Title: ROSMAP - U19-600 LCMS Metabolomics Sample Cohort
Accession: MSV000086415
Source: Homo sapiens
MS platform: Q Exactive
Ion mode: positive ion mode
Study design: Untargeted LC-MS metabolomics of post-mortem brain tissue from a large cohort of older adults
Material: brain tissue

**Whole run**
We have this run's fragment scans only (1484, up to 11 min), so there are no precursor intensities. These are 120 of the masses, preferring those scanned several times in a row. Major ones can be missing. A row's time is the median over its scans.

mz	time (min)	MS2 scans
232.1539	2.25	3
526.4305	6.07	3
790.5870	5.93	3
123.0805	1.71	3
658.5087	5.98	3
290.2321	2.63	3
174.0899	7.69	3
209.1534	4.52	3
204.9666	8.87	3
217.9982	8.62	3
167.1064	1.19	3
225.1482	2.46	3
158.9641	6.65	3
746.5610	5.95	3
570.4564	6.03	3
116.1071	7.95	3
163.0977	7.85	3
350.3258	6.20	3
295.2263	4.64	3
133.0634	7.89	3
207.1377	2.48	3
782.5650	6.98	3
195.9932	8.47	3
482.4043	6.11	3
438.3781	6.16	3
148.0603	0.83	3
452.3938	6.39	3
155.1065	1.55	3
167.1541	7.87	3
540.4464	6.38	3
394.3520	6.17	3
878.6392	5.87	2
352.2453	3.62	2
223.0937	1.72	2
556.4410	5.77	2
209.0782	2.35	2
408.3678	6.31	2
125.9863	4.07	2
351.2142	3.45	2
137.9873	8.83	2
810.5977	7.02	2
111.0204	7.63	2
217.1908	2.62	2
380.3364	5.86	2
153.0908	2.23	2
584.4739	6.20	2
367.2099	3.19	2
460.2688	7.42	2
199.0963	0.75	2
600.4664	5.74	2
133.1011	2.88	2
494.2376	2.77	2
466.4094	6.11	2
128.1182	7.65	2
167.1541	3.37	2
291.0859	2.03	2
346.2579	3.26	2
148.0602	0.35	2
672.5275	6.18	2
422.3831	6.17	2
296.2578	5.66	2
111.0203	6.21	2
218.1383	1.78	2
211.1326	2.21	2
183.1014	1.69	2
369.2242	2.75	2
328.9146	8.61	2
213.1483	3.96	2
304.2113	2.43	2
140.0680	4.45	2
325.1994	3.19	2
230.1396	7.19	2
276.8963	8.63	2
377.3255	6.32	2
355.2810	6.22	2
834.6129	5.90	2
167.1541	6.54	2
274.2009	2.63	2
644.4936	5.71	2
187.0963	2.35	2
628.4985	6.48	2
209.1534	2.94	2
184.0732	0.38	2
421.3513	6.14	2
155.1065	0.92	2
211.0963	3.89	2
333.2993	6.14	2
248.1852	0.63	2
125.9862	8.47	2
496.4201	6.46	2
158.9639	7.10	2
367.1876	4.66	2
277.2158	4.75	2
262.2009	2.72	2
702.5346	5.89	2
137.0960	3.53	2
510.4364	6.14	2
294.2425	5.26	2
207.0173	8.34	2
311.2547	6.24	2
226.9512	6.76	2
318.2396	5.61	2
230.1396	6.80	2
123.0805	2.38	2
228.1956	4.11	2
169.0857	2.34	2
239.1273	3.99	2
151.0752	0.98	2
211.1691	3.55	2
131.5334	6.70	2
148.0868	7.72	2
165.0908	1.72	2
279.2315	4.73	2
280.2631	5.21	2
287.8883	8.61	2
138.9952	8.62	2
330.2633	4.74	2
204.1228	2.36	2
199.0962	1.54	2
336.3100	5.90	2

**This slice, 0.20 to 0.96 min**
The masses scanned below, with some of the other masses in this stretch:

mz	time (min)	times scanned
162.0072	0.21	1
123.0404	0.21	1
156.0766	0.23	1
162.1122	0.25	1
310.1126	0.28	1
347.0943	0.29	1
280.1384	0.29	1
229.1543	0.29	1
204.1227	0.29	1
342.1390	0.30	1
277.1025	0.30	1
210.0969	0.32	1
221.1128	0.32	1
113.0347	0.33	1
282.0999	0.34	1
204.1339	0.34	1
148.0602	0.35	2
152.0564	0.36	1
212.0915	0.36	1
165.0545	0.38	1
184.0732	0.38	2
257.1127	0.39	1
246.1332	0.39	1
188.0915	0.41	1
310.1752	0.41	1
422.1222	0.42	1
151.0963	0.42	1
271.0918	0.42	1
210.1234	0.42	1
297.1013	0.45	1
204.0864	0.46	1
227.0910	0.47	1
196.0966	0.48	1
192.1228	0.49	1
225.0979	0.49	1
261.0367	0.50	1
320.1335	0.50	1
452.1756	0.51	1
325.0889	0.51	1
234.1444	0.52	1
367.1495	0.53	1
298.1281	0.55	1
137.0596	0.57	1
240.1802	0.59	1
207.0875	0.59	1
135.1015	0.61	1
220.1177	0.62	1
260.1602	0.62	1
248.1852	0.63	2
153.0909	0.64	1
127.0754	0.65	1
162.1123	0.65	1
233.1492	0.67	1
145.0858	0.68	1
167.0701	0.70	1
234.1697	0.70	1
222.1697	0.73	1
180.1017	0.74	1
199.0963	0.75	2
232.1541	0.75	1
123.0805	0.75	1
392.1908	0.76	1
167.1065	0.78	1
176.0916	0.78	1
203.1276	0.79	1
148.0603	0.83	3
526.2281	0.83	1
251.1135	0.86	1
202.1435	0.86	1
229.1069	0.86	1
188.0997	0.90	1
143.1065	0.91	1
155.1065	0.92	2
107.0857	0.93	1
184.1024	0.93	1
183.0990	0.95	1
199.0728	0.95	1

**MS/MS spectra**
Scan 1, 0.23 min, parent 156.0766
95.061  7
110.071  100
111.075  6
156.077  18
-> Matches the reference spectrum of histidine. Formula C6H9N3O2, ion [M+H]+, structure NC(Cc1c[nH]cn1)C(=O)O. Class: Organic acids and derivatives / Carboxylic acids and derivatives.
Peak formulas, by exact mass: 156.077 = C6H10N3O2+ precursor; 110.071 = C5H8N3+ histidine immonium; 95.061 = C5H7N2+ loss of CH3NO2

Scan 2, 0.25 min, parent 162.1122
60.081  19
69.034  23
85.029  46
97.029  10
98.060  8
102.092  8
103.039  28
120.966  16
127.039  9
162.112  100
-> Composition C7H16NO3+; not identified further. Estimated probability 1.00.
Peak formulas, by exact mass: 162.112 = C7H16NO3+ precursor; 103.039 = C4H7O3+ loss of C3H9N; 102.092 = C5H12NO+ loss of C2H4O2; 98.060 = C5H8NO+; 85.029 = C4H5O2+; 69.034 = C4H5O+; 60.081 = C3H10N+

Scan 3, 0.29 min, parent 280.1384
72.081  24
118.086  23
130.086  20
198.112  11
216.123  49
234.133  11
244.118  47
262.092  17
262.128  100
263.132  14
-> Likely formula C11H21NO7 ([M+H]+, ion C11H22NO7+). Estimated probability 0.90. Class: Carboxylic acids and derivatives.
Possible structures for C11H21NO7 [M+H]+ (probability): N-(1-deoxy-fructopyranos-1-yl)-valine betaine, CC(C)C(NCC1(O)OCC(O)C(O)C1O)C(=O)O (0.16); N-(1-Deoxy-1-fructosyl)valine, CC(C)C(NCC1(O)OC(CO)C(O)C1O)C(=O)O (0.13); CC(C)C(NCC(=O)C(O)C(O)C(O)CO)C(=O)O (0.11); none of these (0.60)
Peak formulas, by exact mass: 262.128 = C11H20NO6+ loss of H2O; 244.118 = C11H18NO5+ loss of 2 H2O; 234.133 = C10H20NO5+ loss of CH2O2; 216.123 = C10H18NO4+ loss of CH2O2 + H2O; 198.112 = C10H16NO3+; 130.086 = C6H12NO2+; 118.086 = C5H12NO2+; 72.081 = C4H10N+

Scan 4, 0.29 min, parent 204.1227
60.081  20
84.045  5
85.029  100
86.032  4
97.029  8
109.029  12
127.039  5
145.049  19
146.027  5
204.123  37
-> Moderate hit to Acetylcarnitine, CC(=O)OC(CC(=O)O)C[N+](C)(C)C; C9H18NO4 as [M]+. The formula is firmer than the structure. Class: Lipids and lipid-like molecules / Fatty Acyls.
Peak formulas, by exact mass: 204.123 = C9H18NO4+ precursor; 145.049 = C6H9O4+ loss of C3H9N; 85.029 = C4H5O2+; 60.081 = C3H10N+

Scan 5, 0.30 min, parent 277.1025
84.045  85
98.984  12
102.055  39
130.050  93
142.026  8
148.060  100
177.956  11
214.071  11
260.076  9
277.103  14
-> Neutral formula C10H16N2O7 ([M+H]+); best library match .gamma.-Glutamyl-L-glutamic Acid, SMILES NC(CCC(=O)NC(CCC(=O)O)C(=O)O)C(=O)O. Belongs to Organic acids and derivatives > Carboxylic acids and derivatives.
Peak formulas, by exact mass: 277.103 = C10H17N2O7+ precursor; 260.076 = C10H14NO7+ loss of NH3; 214.071 = C9H12NO5+ loss of CH5NO2; 148.060 = C5H10NO4+ from *NC(CCC(=O)O)C(=O)O; 130.050 = C5H8NO3+ from *C(=O)CCC(N)C(=O)O; 102.055 = C4H8NO2+ from *CCC(N)C(=O)O; 84.045 = C4H6NO+

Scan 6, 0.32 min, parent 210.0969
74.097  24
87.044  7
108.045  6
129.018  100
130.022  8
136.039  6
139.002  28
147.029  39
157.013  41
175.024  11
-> Ion formula probably C7H16NO6+. Estimated probability 0.81.
Peak formulas, by exact mass: 147.029 = C5H7O5+; 129.018 = C5H5O4+; 108.045 = C6H6NO+; 87.044 = C4H7O2+; 74.097 = C4H12N+

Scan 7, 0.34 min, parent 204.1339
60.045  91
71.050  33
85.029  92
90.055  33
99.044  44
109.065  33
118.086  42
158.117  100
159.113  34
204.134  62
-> Ion formula probably C8H18N3O3+. Estimated probability 0.80.
Peak formulas, by exact mass: 204.134 = C8H18N3O3+ precursor; 159.113 = C7H15N2O2+ loss of CH3NO; 118.086 = C5H12NO2+ loss of C3H6N2O; 109.065 = C7H9O+; 99.044 = C5H7O2+; 90.055 = C3H8NO2+; 85.029 = C4H5O2+; 71.050 = C4H7O+; 60.045 = C2H6NO+

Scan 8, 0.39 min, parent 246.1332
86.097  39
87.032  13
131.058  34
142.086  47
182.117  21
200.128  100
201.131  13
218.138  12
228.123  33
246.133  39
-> Composition C11H20NO5+; not identified further. Estimated probability 1.00. Class: Carboxylic acids and derivatives.
Peak formulas, by exact mass: 246.133 = C11H20NO5+ precursor; 228.123 = C11H18NO4+ loss of H2O; 218.138 = C10H20NO4+ loss of CO; 200.128 = C10H18NO3+ loss of CH2O2; 182.117 = C10H16NO2+ loss of CH2O2 + H2O; 142.086 = C7H12NO2+; 86.097 = C5H12N+

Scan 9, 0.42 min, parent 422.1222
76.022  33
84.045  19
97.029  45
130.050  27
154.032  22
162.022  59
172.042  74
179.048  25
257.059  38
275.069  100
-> Likely formula C15H23N3O9S ([M+H]+, ion C15H24N3O9S+). Estimated probability 0.97. Class: Carboxylic acids and derivatives.
Peak formulas, by exact mass: 275.069 = C10H15N2O5S+; 257.059 = C10H13N2O4S+; 172.042 = C7H10NO2S+; 162.022 = C5H8NO3S+; 154.032 = C7H8NOS+; 130.050 = C5H8NO3+; 97.029 = C5H5O2+; 84.045 = C4H6NO+; 76.022 = C2H6NS+

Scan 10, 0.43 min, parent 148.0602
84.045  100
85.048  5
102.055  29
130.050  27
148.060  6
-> glutamic acid, C5H9NO4, [M+H]+, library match (level 2). SMILES NC(CCC(=O)O)C(=O)O. Belongs to Organic acids and derivatives / Carboxylic acids and derivatives.
Peak formulas, by exact mass: 148.060 = C5H10NO4+ precursor; 130.050 = C5H8NO3+ loss of H2O; 102.055 = C4H8NO2+ loss of CH2O2; 84.045 = C4H6NO+ loss of CH2O2 + H2O

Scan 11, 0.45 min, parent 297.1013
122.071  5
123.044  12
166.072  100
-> Low-mass fragments fit 123.044 C7H7O2+, 122.071 C6H8N3+. No formula scored well. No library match.

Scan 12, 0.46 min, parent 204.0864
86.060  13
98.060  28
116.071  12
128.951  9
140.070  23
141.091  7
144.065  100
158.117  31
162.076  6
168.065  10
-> Likely formula C8H13NO5 ([M+H]+, ion C8H14NO5+). Estimated probability 0.92. Class: Carboxylic acids and derivatives.
Possible structures for C8H13NO5 [M+H]+ (probability): N2-Acetyl-aminoadipate, CC(=O)NC(CCCC(=O)O)C(=O)O (0.31); none of these (0.69)
Peak formulas, by exact mass: 168.065 = C8H10NO3+ loss of 2 H2O; 162.076 = C6H12NO4+ loss of C2H2O; 144.065 = C6H10NO3+ loss of C2H4O2; 140.070 = C7H10NO2+ loss of CH2O2 + H2O; 116.071 = C5H10NO2+ loss of C3H4O3; 98.060 = C5H8NO+; 86.060 = C4H8NO+

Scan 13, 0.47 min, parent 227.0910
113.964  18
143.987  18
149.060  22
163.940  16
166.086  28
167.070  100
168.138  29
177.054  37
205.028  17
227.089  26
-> Composition C11H15O5+; not identified further. Estimated probability 0.97.
Peak formulas, by exact mass: 227.089 = C11H15O5+ precursor; 177.054 = C10H9O3+; 167.070 = C9H11O3+ loss of C2H4O2; 149.060 = C9H9O2+ loss of C2H6O3

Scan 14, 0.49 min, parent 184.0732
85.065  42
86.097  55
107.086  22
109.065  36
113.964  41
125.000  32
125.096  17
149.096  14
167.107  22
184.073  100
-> Composition C5H15NO4P+; not identified further. Estimated probability 0.93.
Peak formulas, by exact mass: 184.073 = C5H15NO4P+ precursor; 125.000 = C2H6O4P+ loss of C3H9N; 86.097 = C5H12N+ loss of H3PO4; 85.065 = C5H9O+

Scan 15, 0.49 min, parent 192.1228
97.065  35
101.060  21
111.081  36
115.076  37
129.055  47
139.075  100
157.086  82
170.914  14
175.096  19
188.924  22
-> Composition C8H18NO4+; not identified further. Estimated probability 1.00.
Peak formulas, by exact mass: 175.096 = C8H15O4+ loss of NH3; 157.086 = C8H13O3+ loss of H2O + NH3; 139.075 = C8H11O2+ loss of 2 H2O + NH3; 129.055 = C6H9O3+; 115.076 = C6H11O2+ loss of C2H7NO2; 111.081 = C7H11O+; 101.060 = C5H9O2+ loss of C3H9NO2; 97.065 = C6H9O+

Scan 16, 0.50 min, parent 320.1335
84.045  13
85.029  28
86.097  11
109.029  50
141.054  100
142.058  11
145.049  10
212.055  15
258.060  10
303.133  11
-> Likely formula C13H18O8 ([M+NH4]+, ion C13H22NO8+). Estimated probability 0.99. Class: Organooxygen compounds.
Possible structures for C13H18O8 [M+NH4]+ (probability): COc1cc(O)cc(OC2OC(CO)C(O)C(O)C2O)c1 (0.07); Methoxybenzenediol + O-Hex, COc1cc(O)ccc1OC1OC(CO)C(O)C(O)C1O (0.05); Tachioside, COc1cc(OC2OC(CO)C(O)C(O)C2O)ccc1O (0.05); none of these (0.83)
Peak formulas, by exact mass: 258.060 = C10H12NO7+; 145.049 = C6H9O4+; 141.054 = C7H9O3+; 109.029 = C6H5O2+; 85.029 = C4H5O2+

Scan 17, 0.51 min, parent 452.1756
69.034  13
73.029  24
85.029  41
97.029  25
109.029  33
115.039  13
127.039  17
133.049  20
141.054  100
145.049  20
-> Likely formula C18H26O12 ([M+NH4]+, ion C18H30NO12+). Estimated probability 0.97. Class: Organooxygen compounds.
Peak formulas, by exact mass: 145.049 = C6H9O4+; 141.054 = C7H9O3+; 133.049 = C5H9O4+; 127.039 = C6H7O3+; 115.039 = C5H7O3+; 109.029 = C6H5O2+; 97.029 = C5H5O2+; 85.029 = C4H5O2+; 73.029 = C3H5O2+; 69.034 = C4H5O+

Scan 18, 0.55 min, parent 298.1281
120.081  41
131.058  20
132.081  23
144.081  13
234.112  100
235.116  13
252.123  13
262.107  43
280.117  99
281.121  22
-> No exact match. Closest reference: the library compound, O=CC(NC(Cc1ccccc1)C(=O)O)C(O)C(O)C(O)CO ([M+H]+ 328.1391), shifted by -30.0106 (-CH2O). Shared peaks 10, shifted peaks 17. Likely C14H19NO6, observed as [M+H]+. The link is tentative.
Peak formulas, by exact mass: 280.117 = C14H18NO5+ loss of H2O; 262.107 = C14H16NO4+ loss of 2 H2O; 252.123 = C13H18NO4+ loss of CH2O2; 234.112 = C13H16NO3+ loss of CH2O2 + H2O; 144.081 = C10H10N+; 132.081 = C9H10N+; 120.081 = C8H10N+

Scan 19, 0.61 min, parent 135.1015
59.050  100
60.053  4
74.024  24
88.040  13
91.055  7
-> Likely formula C6H14O3 ([M+H]+, ion C6H15O3+). Estimated probability 0.97. Class: Organooxygen compounds.
Peak formulas, by exact mass: 59.050 = C3H7O+ loss of C3H8O2

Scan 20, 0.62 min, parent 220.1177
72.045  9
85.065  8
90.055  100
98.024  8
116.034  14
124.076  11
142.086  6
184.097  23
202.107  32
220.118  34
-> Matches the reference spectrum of pantothenic acid. Formula C9H17NO5, ion [M+H]+, structure C(=O)(NCCC(=O)O)C(O)C(C)(C)CO. Belongs to Organic oxygen compounds / Organooxygen compounds.
Peak formulas, by exact mass: 220.118 = C9H18NO5+ precursor; 202.107 = C9H16NO4+ loss of H2O; 184.097 = C9H14NO3+ loss of 2 H2O; 142.086 = C7H12NO2+ loss of C2H6O3; 124.076 = C7H10NO+; 116.034 = C4H6NO3+ from *C(=O)NCCC(=O)O; 98.024 = C4H4NO2+; 90.055 = C3H8NO2+; 85.065 = C5H9O+; 72.045 = C3H6NO+

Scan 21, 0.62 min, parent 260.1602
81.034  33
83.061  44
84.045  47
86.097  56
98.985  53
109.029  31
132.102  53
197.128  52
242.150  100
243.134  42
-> Likely formula C11H21N3O4 ([M+H]+, ion C11H22N3O4+). Estimated probability 0.97. Class: Carboxylic acids and derivatives.
Possible structures for C11H21N3O4 [M+H]+ (probability): Gln-Leu, CC(C)CC(NC(=O)C(N)CCC(N)=O)C(=O)O (0.14); none of these (0.86)
Peak formulas, by exact mass: 243.134 = C11H19N2O4+ loss of NH3; 242.150 = C11H20N3O3+ loss of H2O; 197.128 = C10H17N2O2+ loss of CH5NO2; 132.102 = C6H14NO2+; 109.029 = C6H5O2+; 86.097 = C5H12N+; 84.045 = C4H6NO+; 83.061 = C4H7N2+; 81.034 = C5H5O+

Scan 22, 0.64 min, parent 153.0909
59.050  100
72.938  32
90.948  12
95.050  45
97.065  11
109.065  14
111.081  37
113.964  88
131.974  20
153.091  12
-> Likely formula C9H12O2 ([M+H]+, ion C9H13O2+). Estimated probability 0.75.
Peak formulas, by exact mass: 153.091 = C9H13O2+ precursor; 111.081 = C7H11O+ loss of C2H2O; 109.065 = C7H9O+ loss of C2H4O; 97.065 = C6H9O+ loss of C3H4O; 95.050 = C6H7O+ loss of C3H6O; 59.050 = C3H7O+ loss of C6H6O

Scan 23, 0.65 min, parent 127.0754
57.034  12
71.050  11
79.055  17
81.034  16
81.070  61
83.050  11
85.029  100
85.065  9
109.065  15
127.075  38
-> Composition C7H11O2+; not identified further. Estimated probability 1.00.
Peak formulas, by exact mass: 127.075 = C7H11O2+ precursor; 109.065 = C7H9O+ loss of H2O; 85.065 = C5H9O+ loss of C2H2O; 85.029 = C4H5O2+ loss of C3H6; 83.050 = C5H7O+ loss of C2H4O; 81.070 = C6H9+ loss of CH2O2; 81.034 = C5H5O+ loss of C2H6O; 79.055 = C6H7+ loss of CH4O2; 71.050 = C4H7O+ loss of C3H4O; 57.034 = C3H5O+ loss of C4H6O

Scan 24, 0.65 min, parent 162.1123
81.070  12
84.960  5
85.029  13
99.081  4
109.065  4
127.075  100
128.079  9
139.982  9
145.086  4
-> Likely formula C7H12O3 ([M+NH4]+, ion C7H16NO3+). Estimated probability 0.96.
Peak formulas, by exact mass: 145.086 = C7H13O3+ loss of NH3; 127.075 = C7H11O2+ loss of H2O + NH3; 109.065 = C7H9O+ loss of 2 H2O + NH3; 99.081 = C6H11O+ loss of CH5NO2; 85.029 = C4H5O2+; 81.070 = C6H9+

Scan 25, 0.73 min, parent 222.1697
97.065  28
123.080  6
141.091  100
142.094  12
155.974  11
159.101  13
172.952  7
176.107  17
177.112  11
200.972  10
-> Likely formula C10H20O4 ([M+NH4]+, ion C10H24NO4+). Estimated probability 0.98.
Peak formulas, by exact mass: 177.112 = C8H17O4+ loss of C2H7N; 159.101 = C8H15O3+; 141.091 = C8H13O2+; 123.080 = C8H11O+; 97.065 = C6H9O+

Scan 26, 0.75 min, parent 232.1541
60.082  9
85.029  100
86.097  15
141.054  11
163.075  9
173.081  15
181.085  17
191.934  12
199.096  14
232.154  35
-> CAR 4:0, C11H21NO4, [M+H]+; acylcarnitine by its class-specific fragments.
Peak formulas, by exact mass: 232.154 = C11H22NO4+ precursor; 173.081 = C8H13O4+ loss of C3H9N; 86.097 = C5H12N+; 85.029 = C4H5O2+; 60.082 = C3H10N+

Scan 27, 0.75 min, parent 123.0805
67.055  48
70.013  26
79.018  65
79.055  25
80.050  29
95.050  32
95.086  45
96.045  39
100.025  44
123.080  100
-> Composition C8H11O+; not identified further. Estimated probability 1.00.
Peak formulas, by exact mass: 123.080 = C8H11O+ precursor; 95.086 = C7H11+ loss of CO; 95.050 = C6H7O+ loss of C2H4; 79.055 = C6H7+ loss of C2H4O; 79.018 = C5H3O+ loss of C3H8; 67.055 = C5H7+ loss of C3H4O

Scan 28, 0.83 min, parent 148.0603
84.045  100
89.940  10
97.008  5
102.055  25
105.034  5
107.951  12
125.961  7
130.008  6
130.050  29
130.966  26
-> C5H9NO4, seen as [M+H]+; assigned to glutamic acid, NC(CCC(=O)O)C(=O)O. Estimated probability 0.94. Class: Carboxylic acids and derivatives.
Possible structures for C5H9NO4 [M+H]+ (probability): glutamic acid, NC(CCC(=O)O)C(=O)O (0.94); none of these (0.06)
Peak formulas, by exact mass: 130.050 = C5H8NO3+ loss of H2O; 102.055 = C4H8NO2+ loss of CH2O2; 84.045 = C4H6NO+ loss of CH2O2 + H2O

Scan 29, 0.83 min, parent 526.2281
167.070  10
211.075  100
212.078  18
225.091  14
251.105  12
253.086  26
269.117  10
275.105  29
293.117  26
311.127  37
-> Low-mass fragments fit 167.070 C9H11O3+. No formula scored well. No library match.

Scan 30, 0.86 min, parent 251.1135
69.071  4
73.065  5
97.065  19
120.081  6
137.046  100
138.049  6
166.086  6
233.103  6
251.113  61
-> Likely formula C11H14N4O3 ([M+H]+, ion C11H15N4O3+). Estimated probability 0.93.
Possible structures for C11H14N4O3 [M+H]+ (probability): O=C(O)CCCCCn1cnc2c(=O)[nH]cnc21 (in silico) (0.16); Aristeromycin M, CC1CC(n2cnc3c(=O)[nH]cnc32)C(O)C1O (0.09); none of these (0.75)
Peak formulas, by exact mass: 251.113 = C11H15N4O3+ precursor; 233.103 = C11H13N4O2+ loss of H2O; 166.086 = C9H12NO2+ loss of C2H3N3O; 137.046 = C5H5N4O+; 120.081 = C8H10N+; 97.065 = C6H9O+; 73.065 = C4H9O+; 69.071 = C5H9+

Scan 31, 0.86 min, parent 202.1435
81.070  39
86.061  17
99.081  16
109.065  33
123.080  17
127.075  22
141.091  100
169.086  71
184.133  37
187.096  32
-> Likely formula C10H19NO3 ([M+H]+, ion C10H20NO3+). Estimated probability 0.89.
Peak formulas, by exact mass: 184.133 = C10H18NO2+ loss of H2O; 141.091 = C8H13O2+ loss of C2H7NO; 127.075 = C7H11O2+ loss of C3H9NO; 123.080 = C8H11O+; 109.065 = C7H9O+; 99.081 = C6H11O+; 86.061 = C4H8NO+; 81.070 = C6H9+

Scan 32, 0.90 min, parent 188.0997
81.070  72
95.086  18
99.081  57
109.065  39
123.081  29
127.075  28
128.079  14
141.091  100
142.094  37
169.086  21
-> Losses from the precursor: C2H4O2 to 128.079. No formula scored well. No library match.

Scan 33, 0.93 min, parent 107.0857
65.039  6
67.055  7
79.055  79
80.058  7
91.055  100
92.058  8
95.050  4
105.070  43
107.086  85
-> Composition C8H11+; not identified further. Estimated probability 1.00.
Possible structures for C8H12O [M+H-H2O]+ (probability): 2,5-dimethylcyclohexa-2,4-dien-1-ol, CC1=CC=C(C)C(O)C1 (0.07); 1,5-dimethylcyclohexa-2,4-dien-1-ol, CC1=CC=CC(C)(O)C1 (0.06); 1,4-dimethylcyclohexa-2,4-dien-1-ol, CC1=CCC(C)(O)C=C1 (0.05); none of these (0.82)
Peak formulas, by exact mass: 107.086 = C8H11+ precursor; 91.055 = C7H7+ loss of CH4; 79.055 = C6H7+ loss of C2H4; 67.055 = C5H7+ loss of C3H4; 65.039 = C5H5+ loss of C3H6

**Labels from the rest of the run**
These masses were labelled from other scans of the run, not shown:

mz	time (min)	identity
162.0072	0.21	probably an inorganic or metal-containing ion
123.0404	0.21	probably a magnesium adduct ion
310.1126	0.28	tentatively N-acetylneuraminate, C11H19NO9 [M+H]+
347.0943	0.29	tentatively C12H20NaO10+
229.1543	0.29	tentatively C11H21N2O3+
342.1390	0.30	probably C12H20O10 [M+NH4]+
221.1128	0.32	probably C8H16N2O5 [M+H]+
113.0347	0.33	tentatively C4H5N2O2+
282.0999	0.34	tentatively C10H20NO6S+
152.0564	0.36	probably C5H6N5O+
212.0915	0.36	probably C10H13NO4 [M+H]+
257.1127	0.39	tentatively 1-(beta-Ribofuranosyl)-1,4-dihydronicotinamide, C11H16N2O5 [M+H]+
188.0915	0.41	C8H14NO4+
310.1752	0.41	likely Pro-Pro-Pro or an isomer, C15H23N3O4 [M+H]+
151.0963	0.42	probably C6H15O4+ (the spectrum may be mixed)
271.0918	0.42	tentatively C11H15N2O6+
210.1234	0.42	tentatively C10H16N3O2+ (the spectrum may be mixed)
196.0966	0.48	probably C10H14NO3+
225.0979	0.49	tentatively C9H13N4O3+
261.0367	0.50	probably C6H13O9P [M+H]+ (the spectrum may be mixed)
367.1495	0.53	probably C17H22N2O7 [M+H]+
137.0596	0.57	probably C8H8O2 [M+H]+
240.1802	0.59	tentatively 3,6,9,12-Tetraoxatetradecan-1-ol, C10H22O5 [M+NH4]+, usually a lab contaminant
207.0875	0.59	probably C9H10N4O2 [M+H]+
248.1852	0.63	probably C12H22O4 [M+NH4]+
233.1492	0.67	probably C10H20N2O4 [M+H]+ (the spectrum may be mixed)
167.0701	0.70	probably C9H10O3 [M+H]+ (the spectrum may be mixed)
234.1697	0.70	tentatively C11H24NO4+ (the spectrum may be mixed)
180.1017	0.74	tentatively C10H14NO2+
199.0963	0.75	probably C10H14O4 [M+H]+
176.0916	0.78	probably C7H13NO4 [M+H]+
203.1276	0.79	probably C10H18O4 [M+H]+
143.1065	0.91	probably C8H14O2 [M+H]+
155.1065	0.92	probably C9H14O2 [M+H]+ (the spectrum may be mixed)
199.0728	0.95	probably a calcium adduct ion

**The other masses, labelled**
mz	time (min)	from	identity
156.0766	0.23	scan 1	putatively histidine, C6H9N3O2 [M+H]+
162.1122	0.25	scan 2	C7H16NO3+
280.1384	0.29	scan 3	probably C11H21NO7 [M+H]+
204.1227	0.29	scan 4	tentatively Acetylcarnitine or an isomer, C9H18NO4 [M]+
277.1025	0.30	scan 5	putatively .gamma.-Glutamyl-L-glutamic Acid, C10H16N2O7 [M+H]+
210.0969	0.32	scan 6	tentatively C7H16NO6+
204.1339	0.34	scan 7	tentatively C8H18N3O3+
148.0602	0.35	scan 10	putatively glutamic acid, C5H9NO4 [M+H]+
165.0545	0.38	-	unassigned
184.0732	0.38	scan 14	C5H15NO4P+
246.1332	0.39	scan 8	C11H20NO5+
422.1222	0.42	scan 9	probably C15H23N3O9S [M+H]+
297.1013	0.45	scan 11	unassigned
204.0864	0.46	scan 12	probably C8H13NO5 [M+H]+
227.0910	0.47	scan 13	C11H15O5+
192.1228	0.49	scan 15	C8H18NO4+
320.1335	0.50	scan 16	probably C13H18O8 [M+NH4]+
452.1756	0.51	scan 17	probably C18H26O12 [M+NH4]+
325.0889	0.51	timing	probably [M+Na]+ of the molecule that gives 320.1335 (C13H18O8)
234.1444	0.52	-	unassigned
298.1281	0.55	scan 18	probably C14H19NO6 [M+H]+
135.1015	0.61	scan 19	probably C6H14O3 [M+H]+
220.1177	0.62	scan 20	putatively pantothenic acid, C9H17NO5 [M+H]+
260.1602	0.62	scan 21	probably C11H21N3O4 [M+H]+
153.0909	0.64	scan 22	probably C9H12O2 [M+H]+
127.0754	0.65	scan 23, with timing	probably [M+H-H2O]+ of the molecule that gives 162.1123 (C7H12O3)
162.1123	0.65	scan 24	probably C7H12O3 [M+NH4]+
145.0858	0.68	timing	probably [M+H]+ of the molecule that gives 162.1123 (C7H12O3)
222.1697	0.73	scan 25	probably C10H20O4 [M+NH4]+
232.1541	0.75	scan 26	CAR 4:0, C11H21NO4 [M+H]+
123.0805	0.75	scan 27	C8H11O+
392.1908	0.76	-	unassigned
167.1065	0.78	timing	probably [M+H-2H2O]+ of the molecule that gives 203.1276 (C10H18O4)
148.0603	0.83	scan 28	glutamic acid, C5H9NO4 [M+H]+
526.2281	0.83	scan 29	unassigned
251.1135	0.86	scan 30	probably C11H14N4O3 [M+H]+
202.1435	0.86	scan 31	probably C10H19NO3 [M+H]+
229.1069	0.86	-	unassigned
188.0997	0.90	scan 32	unassigned
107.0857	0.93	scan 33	C8H11+
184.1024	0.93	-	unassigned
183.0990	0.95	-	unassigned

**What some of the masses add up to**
- At 0.50 min, 2 masses probably come from one molecule, C13H18O8: 320.1335 [M+NH4]+ and 325.0889 [M+Na]+.
- At 0.65 min, 3 masses probably come from one molecule, C7H12O3: 162.1123 [M+NH4]+, 145.0858 [M+H]+ and 127.0754 [M+H-H2O]+.
- At 0.79 min, 2 masses probably come from one molecule, C10H18O4: 203.1276 [M+H]+ and 167.1065 [M+H-2H2O]+.